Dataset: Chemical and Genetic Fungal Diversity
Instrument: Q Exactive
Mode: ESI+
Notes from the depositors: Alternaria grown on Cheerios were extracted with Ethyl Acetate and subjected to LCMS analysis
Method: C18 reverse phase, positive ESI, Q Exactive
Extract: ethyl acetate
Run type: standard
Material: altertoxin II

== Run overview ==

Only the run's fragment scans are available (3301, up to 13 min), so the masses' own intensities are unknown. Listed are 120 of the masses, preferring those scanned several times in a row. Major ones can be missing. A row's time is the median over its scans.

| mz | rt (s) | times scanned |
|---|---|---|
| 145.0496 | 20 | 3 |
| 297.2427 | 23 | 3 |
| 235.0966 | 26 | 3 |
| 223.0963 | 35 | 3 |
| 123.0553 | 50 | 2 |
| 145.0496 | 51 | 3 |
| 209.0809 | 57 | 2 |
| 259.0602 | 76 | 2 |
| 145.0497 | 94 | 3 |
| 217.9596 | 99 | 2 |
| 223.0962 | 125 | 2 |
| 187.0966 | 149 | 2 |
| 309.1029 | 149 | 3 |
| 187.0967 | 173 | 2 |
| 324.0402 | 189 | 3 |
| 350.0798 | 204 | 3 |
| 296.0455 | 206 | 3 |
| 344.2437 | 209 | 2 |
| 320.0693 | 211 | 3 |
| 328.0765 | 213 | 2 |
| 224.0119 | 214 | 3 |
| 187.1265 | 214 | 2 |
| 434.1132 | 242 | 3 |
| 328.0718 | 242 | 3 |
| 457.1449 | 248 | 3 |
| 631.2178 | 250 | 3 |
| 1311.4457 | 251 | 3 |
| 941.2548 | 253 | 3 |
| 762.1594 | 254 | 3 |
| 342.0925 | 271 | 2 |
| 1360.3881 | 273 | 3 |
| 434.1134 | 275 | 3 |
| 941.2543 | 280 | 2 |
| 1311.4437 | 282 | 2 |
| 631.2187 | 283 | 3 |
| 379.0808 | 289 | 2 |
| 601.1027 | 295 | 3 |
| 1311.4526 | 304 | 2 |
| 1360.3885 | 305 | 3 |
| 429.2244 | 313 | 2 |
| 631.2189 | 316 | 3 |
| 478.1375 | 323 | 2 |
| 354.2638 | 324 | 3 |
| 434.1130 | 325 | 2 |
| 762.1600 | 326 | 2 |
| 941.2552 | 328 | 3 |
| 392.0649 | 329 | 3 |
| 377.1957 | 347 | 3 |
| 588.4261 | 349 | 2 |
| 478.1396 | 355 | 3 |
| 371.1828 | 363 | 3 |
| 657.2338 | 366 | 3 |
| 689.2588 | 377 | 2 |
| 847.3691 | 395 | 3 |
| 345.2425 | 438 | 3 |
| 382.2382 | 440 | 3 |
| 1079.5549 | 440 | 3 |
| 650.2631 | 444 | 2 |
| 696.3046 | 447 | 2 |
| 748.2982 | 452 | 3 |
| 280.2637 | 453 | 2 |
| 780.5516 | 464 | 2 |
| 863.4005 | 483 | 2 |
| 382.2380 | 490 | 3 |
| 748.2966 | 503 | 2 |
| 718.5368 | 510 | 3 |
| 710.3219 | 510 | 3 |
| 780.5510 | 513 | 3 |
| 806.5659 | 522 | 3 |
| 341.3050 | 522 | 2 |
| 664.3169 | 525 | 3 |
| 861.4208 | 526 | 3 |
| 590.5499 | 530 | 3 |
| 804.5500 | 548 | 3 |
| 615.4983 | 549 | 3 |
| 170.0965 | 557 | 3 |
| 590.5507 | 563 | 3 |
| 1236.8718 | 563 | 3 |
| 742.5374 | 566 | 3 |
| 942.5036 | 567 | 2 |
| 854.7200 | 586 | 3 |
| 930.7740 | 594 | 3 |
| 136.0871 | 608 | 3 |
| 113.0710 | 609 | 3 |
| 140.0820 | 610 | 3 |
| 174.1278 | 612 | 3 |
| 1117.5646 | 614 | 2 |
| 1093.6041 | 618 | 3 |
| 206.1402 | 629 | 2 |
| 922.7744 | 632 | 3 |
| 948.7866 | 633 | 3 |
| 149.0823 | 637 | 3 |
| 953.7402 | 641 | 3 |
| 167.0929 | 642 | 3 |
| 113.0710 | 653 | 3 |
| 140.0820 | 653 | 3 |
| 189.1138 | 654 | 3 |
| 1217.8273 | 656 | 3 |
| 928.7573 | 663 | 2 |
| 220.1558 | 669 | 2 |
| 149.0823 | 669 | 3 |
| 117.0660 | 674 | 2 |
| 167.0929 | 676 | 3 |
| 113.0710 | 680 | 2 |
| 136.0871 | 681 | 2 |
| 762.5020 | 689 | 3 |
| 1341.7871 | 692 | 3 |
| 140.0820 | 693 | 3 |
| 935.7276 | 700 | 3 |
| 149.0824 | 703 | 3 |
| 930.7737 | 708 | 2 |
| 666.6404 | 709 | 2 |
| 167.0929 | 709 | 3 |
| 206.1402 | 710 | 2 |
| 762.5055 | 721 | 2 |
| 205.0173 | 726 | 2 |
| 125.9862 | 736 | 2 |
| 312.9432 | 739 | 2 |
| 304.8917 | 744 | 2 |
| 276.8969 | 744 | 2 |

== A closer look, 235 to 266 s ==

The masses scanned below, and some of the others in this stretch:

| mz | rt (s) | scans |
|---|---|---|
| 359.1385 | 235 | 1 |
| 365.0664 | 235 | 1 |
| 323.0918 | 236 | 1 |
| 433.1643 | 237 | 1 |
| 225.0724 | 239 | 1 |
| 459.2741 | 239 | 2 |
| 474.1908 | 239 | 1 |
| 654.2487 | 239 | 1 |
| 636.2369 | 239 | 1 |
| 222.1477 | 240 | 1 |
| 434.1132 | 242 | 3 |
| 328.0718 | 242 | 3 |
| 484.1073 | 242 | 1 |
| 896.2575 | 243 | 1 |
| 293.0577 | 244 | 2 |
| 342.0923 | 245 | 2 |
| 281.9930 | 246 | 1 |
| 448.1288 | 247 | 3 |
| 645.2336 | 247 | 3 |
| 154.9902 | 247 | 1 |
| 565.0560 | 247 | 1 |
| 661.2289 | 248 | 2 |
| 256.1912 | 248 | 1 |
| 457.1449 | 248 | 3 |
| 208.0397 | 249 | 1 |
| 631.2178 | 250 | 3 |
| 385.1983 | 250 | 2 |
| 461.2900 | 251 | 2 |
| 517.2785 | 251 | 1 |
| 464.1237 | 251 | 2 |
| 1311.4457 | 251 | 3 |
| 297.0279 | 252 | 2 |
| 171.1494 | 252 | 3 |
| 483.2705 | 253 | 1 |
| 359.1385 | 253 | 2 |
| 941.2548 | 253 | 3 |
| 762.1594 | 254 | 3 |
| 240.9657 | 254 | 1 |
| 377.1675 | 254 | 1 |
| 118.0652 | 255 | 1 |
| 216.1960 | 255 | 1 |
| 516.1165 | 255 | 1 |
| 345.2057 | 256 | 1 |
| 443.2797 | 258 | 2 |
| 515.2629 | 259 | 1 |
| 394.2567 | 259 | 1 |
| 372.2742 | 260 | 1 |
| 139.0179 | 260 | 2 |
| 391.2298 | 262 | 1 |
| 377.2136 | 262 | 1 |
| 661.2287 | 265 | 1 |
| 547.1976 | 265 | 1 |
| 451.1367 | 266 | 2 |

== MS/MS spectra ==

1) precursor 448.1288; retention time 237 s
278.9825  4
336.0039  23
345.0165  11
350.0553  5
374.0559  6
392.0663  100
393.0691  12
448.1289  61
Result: Likely metal adduct ion. Confidence 0.50.

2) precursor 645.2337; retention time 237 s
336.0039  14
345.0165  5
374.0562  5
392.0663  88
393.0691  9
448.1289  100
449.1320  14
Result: Best ion formula, uncertain: C33H39O13+. The selected precursor is its M+2 isotope peak.

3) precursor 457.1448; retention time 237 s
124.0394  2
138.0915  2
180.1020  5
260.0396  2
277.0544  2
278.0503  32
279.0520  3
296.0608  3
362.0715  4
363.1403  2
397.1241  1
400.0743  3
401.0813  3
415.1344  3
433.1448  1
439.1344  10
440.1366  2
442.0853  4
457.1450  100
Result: Precursor loses H2O to 439.1344. Tentative formulas, best first: C19H25N2O11+ 0.70. Top candidate: [M+H]+ of C19H24N2O11. If C19H25N2O11+: fragment formulas: 439.1344 C19H23N2O10+, 415.1344 C17H23N2O10+, 397.1241 C17H21N2O9+, 362.0715 C13H16NO11+, 296.0608 C9H14NO10+, 278.0503 C9H12NO9+, 260.0396 C9H10NO8+, 180.1020 C10H14NO2+, 138.0915 C8H12NO+, 124.0394 C6H6NO2+.

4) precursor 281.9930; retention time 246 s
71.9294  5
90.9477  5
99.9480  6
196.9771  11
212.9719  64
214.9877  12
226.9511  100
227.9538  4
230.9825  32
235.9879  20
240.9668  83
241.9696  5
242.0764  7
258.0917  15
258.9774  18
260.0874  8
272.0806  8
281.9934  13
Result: Likely inorganic or metal-containing ion. Confidence 0.80.

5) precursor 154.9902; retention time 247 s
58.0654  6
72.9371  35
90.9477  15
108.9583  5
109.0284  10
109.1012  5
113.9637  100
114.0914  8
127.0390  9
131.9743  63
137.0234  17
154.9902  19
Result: Reads as iron adduct ion (FeC4H7N2O+). Confidence 0.93.

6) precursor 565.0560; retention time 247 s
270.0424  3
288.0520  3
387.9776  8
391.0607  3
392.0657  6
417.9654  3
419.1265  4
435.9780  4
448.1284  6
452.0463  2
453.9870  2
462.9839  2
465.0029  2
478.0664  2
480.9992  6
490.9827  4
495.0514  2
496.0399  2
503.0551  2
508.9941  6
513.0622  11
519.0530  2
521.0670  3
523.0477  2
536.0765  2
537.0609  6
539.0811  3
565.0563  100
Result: Precursor loses CO to 537.0609, CO2 to 521.0670, C4H8 to 508.9941.

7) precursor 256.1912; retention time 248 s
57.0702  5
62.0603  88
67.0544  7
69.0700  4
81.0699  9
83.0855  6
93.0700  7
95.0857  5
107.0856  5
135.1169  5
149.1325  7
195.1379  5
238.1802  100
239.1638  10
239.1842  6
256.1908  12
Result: Tentatively the lipid NAE 12:2;O (C14H25NO3, [M+H]+). Confidence 0.54.
Peaks: 256.1908 C14H26NO3+ precursor; 239.1638 C14H23O3+; 238.1802 C14H24NO2+; 195.1379 C12H19O2+; 149.1325 C11H17+; 135.1169 C10H15+; 107.0856 C8H11+; 95.0857 C7H11+; 93.0700 C7H9+; 83.0855 C6H11+; 81.0699 C6H9+; 69.0700 C5H9+; 67.0544 C5H7+; 62.0603 C2H8NO+; 57.0702 C4H9+

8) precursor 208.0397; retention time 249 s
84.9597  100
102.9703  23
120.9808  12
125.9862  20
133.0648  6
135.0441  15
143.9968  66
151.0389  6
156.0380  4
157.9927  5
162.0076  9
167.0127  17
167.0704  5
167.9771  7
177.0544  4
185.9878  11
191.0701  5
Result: Reads as calcium adduct ion (CaC7H10N3O2+). Confidence 0.63.

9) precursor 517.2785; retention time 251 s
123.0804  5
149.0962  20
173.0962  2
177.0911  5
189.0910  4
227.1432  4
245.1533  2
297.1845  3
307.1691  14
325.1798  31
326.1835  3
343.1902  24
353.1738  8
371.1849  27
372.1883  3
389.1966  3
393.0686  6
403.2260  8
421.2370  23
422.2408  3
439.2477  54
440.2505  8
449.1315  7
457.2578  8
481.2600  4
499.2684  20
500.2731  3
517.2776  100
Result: Composition C29H41O8+; not identified further. Confidence 0.97.
Peaks: 517.2776 C29H41O8+ precursor; 499.2684 C29H39O7+; 481.2600 C29H37O6+; 457.2578 C27H37O6+; 439.2477 C27H35O5+; 421.2370 C27H33O4+; 403.2260 C27H31O3+; 389.1966 C22H29O6+; 371.1849 C22H27O5+; 353.1738 C22H25O4+; 343.1902 C21H27O4+; 325.1798 C21H25O3+; 307.1691 C21H23O2+; 297.1845 C20H25O2+; 245.1533 C16H21O2+; 227.1432 C16H19O+; 189.0910 C12H13O2+; 177.0911 C11H13O2+; 173.0962 C12H13O+; 149.0962 C10H13O+; 123.0804 C8H11O+

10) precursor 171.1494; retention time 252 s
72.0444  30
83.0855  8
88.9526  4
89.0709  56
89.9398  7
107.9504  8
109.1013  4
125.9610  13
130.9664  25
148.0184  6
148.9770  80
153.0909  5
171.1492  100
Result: Best ion formula, uncertain: C9H19N2O+.

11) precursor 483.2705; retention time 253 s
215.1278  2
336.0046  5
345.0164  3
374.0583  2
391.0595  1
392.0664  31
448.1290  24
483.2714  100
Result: Best ion formula, uncertain: C27H40NaO6+. A better scan would help confirm this.

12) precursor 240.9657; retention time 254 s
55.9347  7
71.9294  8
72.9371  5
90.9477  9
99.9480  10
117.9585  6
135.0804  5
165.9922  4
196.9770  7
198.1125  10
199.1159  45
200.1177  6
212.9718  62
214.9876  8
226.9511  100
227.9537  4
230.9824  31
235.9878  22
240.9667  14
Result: Likely inorganic or metal-containing ion. Confidence 0.80.

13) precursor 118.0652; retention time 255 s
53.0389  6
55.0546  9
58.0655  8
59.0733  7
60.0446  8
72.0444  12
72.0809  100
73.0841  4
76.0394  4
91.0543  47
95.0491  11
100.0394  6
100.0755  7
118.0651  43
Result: Best ion formula, uncertain: C8H8N+.

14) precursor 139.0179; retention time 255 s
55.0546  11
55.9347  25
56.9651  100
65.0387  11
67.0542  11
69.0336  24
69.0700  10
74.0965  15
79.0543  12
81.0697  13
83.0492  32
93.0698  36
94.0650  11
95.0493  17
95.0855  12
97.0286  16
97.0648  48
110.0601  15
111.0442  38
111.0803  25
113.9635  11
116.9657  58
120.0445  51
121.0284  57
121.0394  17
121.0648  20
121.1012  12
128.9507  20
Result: Reads as calcium adduct ion (CaC4H7N2O+). A better scan would help confirm this. Confidence 0.77.

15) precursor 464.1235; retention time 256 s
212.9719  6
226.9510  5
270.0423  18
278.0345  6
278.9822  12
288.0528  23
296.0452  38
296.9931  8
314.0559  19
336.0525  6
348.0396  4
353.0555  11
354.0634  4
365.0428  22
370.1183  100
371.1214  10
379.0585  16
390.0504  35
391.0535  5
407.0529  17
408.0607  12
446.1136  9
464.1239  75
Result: Precursor loses C4H8 to 408.0607. Tentative formulas, best first: C18H28NO9P2+ 0.58. Top candidate: [M+H]+ of C18H27NO9P2. If C18H28NO9P2+: fragment formulas: 446.1136 C18H26NO8P2+, 408.0607 C14H20NO9P2+, 390.0504 C14H18NO8P2+, 353.0555 C12H19O8P2+, 348.0396 C12H16NO7P2+, 314.0559 C9H18NO7P2+, 296.9931 C8H11O8P2+, 296.0452 C9H16NO6P2+, 278.9822 C8H9O7P2+, 278.0345 C9H14NO5P2+, 226.9510 C4H5O7P2+, 212.9719 C4H7O6P2+.

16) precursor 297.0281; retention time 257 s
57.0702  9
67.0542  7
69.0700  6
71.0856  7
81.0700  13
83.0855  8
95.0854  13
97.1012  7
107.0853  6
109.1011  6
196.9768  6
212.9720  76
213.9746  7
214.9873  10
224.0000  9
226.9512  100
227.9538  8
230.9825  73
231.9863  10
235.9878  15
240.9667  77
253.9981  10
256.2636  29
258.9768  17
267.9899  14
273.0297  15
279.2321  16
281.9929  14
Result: Reads as iron adduct ion (FeC9H13N4O4+). Confidence 0.53.

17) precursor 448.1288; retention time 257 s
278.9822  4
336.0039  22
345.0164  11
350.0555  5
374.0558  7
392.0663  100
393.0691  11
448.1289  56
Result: Likely metal adduct ion. Confidence 0.50.

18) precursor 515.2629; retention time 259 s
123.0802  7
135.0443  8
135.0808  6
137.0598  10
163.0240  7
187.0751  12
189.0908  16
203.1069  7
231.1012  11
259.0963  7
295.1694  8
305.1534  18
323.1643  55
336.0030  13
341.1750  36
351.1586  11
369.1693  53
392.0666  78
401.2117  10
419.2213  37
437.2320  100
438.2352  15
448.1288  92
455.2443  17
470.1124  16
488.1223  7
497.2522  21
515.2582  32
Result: Composition C29H39O8+; not identified further. Confidence 0.97.
Peaks: 515.2582 C29H39O8+ precursor; 497.2522 C29H37O7+; 455.2443 C27H35O6+; 437.2320 C27H33O5+; 419.2213 C27H31O4+; 401.2117 C27H29O3+; 369.1693 C22H25O5+; 351.1586 C22H23O4+; 341.1750 C21H25O4+; 323.1643 C21H23O3+; 305.1534 C21H21O2+; 295.1694 C20H23O2+; 259.0963 C15H15O4+; 231.1012 C14H15O3+; 203.1069 C13H15O2+; 189.0908 C12H13O2+; 187.0751 C12H11O2+; 163.0240 C5H7O6+; 137.0598 C8H9O2+; 135.0808 C9H11O+; 135.0443 C8H7O2+; 123.0802 C8H11O+

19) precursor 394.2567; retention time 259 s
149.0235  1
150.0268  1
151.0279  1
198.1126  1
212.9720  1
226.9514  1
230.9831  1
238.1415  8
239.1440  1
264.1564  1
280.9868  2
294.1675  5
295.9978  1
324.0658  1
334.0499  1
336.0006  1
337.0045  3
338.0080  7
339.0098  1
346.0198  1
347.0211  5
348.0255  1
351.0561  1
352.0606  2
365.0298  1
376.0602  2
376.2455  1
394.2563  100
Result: C20H37NNaO5+; most likely C20H37NO5 as [M+Na]+. No structure assigned.

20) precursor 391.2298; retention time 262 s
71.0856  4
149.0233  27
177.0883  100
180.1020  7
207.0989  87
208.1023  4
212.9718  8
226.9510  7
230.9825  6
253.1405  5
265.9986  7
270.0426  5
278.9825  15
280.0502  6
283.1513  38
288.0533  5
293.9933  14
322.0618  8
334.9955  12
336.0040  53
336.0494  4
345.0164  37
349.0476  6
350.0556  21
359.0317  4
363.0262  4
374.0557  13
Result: [M+H]+ of C15H30N6O6, probably Hexa(methoxymethyl)melamine, COCN(COC)c1nc(N(COC)COC)nc(N(COC)COC)n1. Confidence 0.87. Class: Organonitrogen compounds. A better scan would help confirm this.
Peaks: 253.1405 C9H21N2O6+; 207.0989 C8H11N6O+; 180.1020 C10H14NO2+; 177.0883 C7H9N6+; 149.0233 C8H5O3+; 71.0856 C5H11+
Candidates for C15H30N6O6 [M+H]+, with the chance of each: 0.87 Hexa(methoxymethyl)melamine, COCN(COC)c1nc(N(COC)COC)nc(N(COC)COC)n1; 0.13 none of these

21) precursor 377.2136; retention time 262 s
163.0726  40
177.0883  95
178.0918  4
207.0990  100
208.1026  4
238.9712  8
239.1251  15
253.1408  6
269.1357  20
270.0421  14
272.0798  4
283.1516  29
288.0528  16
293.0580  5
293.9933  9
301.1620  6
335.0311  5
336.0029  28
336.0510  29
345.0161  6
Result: [M+H]+ of C14H28N6O6; a weak lead is COCN(CO)c1nc(N(COC)COC)nc(N(COC)COC)n1 or something close to it. A better scan would help confirm this. Confidence 0.53.
Peaks: 301.1620 C11H21N6O4+; 283.1516 C11H19N6O3+; 207.0990 C8H11N6O+; 177.0883 C7H9N6+; 163.0726 C6H7N6+
Candidates for C14H28N6O6 [M+H]+, with the chance of each: 0.42 COCN(CO)c1nc(N(COC)COC)nc(N(COC)COC)n1; 0.58 none of these

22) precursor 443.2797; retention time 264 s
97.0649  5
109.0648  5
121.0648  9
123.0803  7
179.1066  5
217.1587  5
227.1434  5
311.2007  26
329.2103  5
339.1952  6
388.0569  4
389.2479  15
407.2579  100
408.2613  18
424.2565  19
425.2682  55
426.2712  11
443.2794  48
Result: Composition C27H39O5+; not identified further. Confidence 1.00.
Peaks: 443.2794 C27H39O5+ precursor; 425.2682 C27H37O4+; 407.2579 C27H35O3+; 389.2479 C27H33O2+; 339.1952 C22H27O3+; 329.2103 C21H29O3+; 311.2007 C21H27O2+; 227.1434 C16H19O+; 217.1587 C15H21O+; 179.1066 C11H15O2+; 123.0803 C8H11O+; 121.0648 C8H9O+; 109.0648 C7H9O+; 97.0649 C6H9O+

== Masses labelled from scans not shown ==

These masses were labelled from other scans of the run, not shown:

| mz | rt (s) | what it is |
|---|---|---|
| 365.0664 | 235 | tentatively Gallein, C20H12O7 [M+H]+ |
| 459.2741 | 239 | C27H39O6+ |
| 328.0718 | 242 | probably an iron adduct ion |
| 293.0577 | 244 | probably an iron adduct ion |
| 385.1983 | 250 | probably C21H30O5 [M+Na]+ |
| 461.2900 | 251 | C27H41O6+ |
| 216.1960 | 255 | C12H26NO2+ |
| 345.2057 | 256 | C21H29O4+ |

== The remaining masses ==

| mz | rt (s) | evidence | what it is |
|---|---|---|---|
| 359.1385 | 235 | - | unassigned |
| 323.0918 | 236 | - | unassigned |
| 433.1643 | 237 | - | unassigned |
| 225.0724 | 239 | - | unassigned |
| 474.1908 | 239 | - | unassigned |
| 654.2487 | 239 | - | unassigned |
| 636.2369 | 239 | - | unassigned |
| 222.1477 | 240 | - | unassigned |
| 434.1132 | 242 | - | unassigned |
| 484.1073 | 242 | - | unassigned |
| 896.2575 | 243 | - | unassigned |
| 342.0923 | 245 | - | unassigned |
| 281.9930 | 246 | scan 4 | probably an inorganic or metal-containing ion |
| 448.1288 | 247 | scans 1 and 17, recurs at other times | probably a metal adduct ion (perhaps background, or a peak's tail) |
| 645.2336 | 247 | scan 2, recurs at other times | perhaps an isotope peak of C33H39O13+ (perhaps background, or a peak's tail) |
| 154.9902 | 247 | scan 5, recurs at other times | probably an iron adduct ion (perhaps background, or a peak's tail) |
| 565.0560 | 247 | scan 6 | unassigned |
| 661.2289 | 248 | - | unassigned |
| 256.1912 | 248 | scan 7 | tentatively NAE 12:2;O, C14H25NO3 [M+H]+ |
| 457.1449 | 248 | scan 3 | unassigned |
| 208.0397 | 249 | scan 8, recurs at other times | probably a calcium adduct ion (perhaps background, or a peak's tail) |
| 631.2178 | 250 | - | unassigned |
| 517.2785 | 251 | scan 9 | C29H41O8+ |
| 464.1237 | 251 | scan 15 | unassigned |
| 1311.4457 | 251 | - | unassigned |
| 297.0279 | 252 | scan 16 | probably an iron adduct ion |
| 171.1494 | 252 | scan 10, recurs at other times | tentatively C9H19N2O+ (perhaps background, or a peak's tail) |
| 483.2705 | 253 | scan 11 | tentatively C27H40NaO6+ |
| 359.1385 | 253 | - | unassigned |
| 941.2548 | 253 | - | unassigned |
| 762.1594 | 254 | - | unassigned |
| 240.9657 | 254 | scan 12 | probably an inorganic or metal-containing ion |
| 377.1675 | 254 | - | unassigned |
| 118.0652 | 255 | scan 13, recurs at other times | tentatively C8H8N+ (perhaps background, or a peak's tail) |
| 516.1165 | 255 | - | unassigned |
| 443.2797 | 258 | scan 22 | C27H39O5+ |
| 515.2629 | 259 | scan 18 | C29H39O8+ |
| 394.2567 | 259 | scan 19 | probably C20H37NO5 [M+Na]+ |
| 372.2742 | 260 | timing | probably [M+H]+ of the molecule that gives 394.2567 (C20H37NO5) |
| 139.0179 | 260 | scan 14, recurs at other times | probably a calcium adduct ion (perhaps background, or a peak's tail) |
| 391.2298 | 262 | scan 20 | likely Hexa(methoxymethyl)melamine, C15H30N6O6 [M+H]+, usually a lab contaminant |
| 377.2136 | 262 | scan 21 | tentatively COCN(CO)c1nc(N(COC)COC)nc(N(COC)COC)n1 or an isomer, C14H28N6O6 [M+H]+, usually a lab contaminant |
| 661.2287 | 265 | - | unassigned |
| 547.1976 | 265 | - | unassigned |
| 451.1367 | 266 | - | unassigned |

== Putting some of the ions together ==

- At 259 s, 2 masses probably come from one molecule, C20H37NO5: 394.2567 [M+Na]+ and 372.2742 [M+H]+.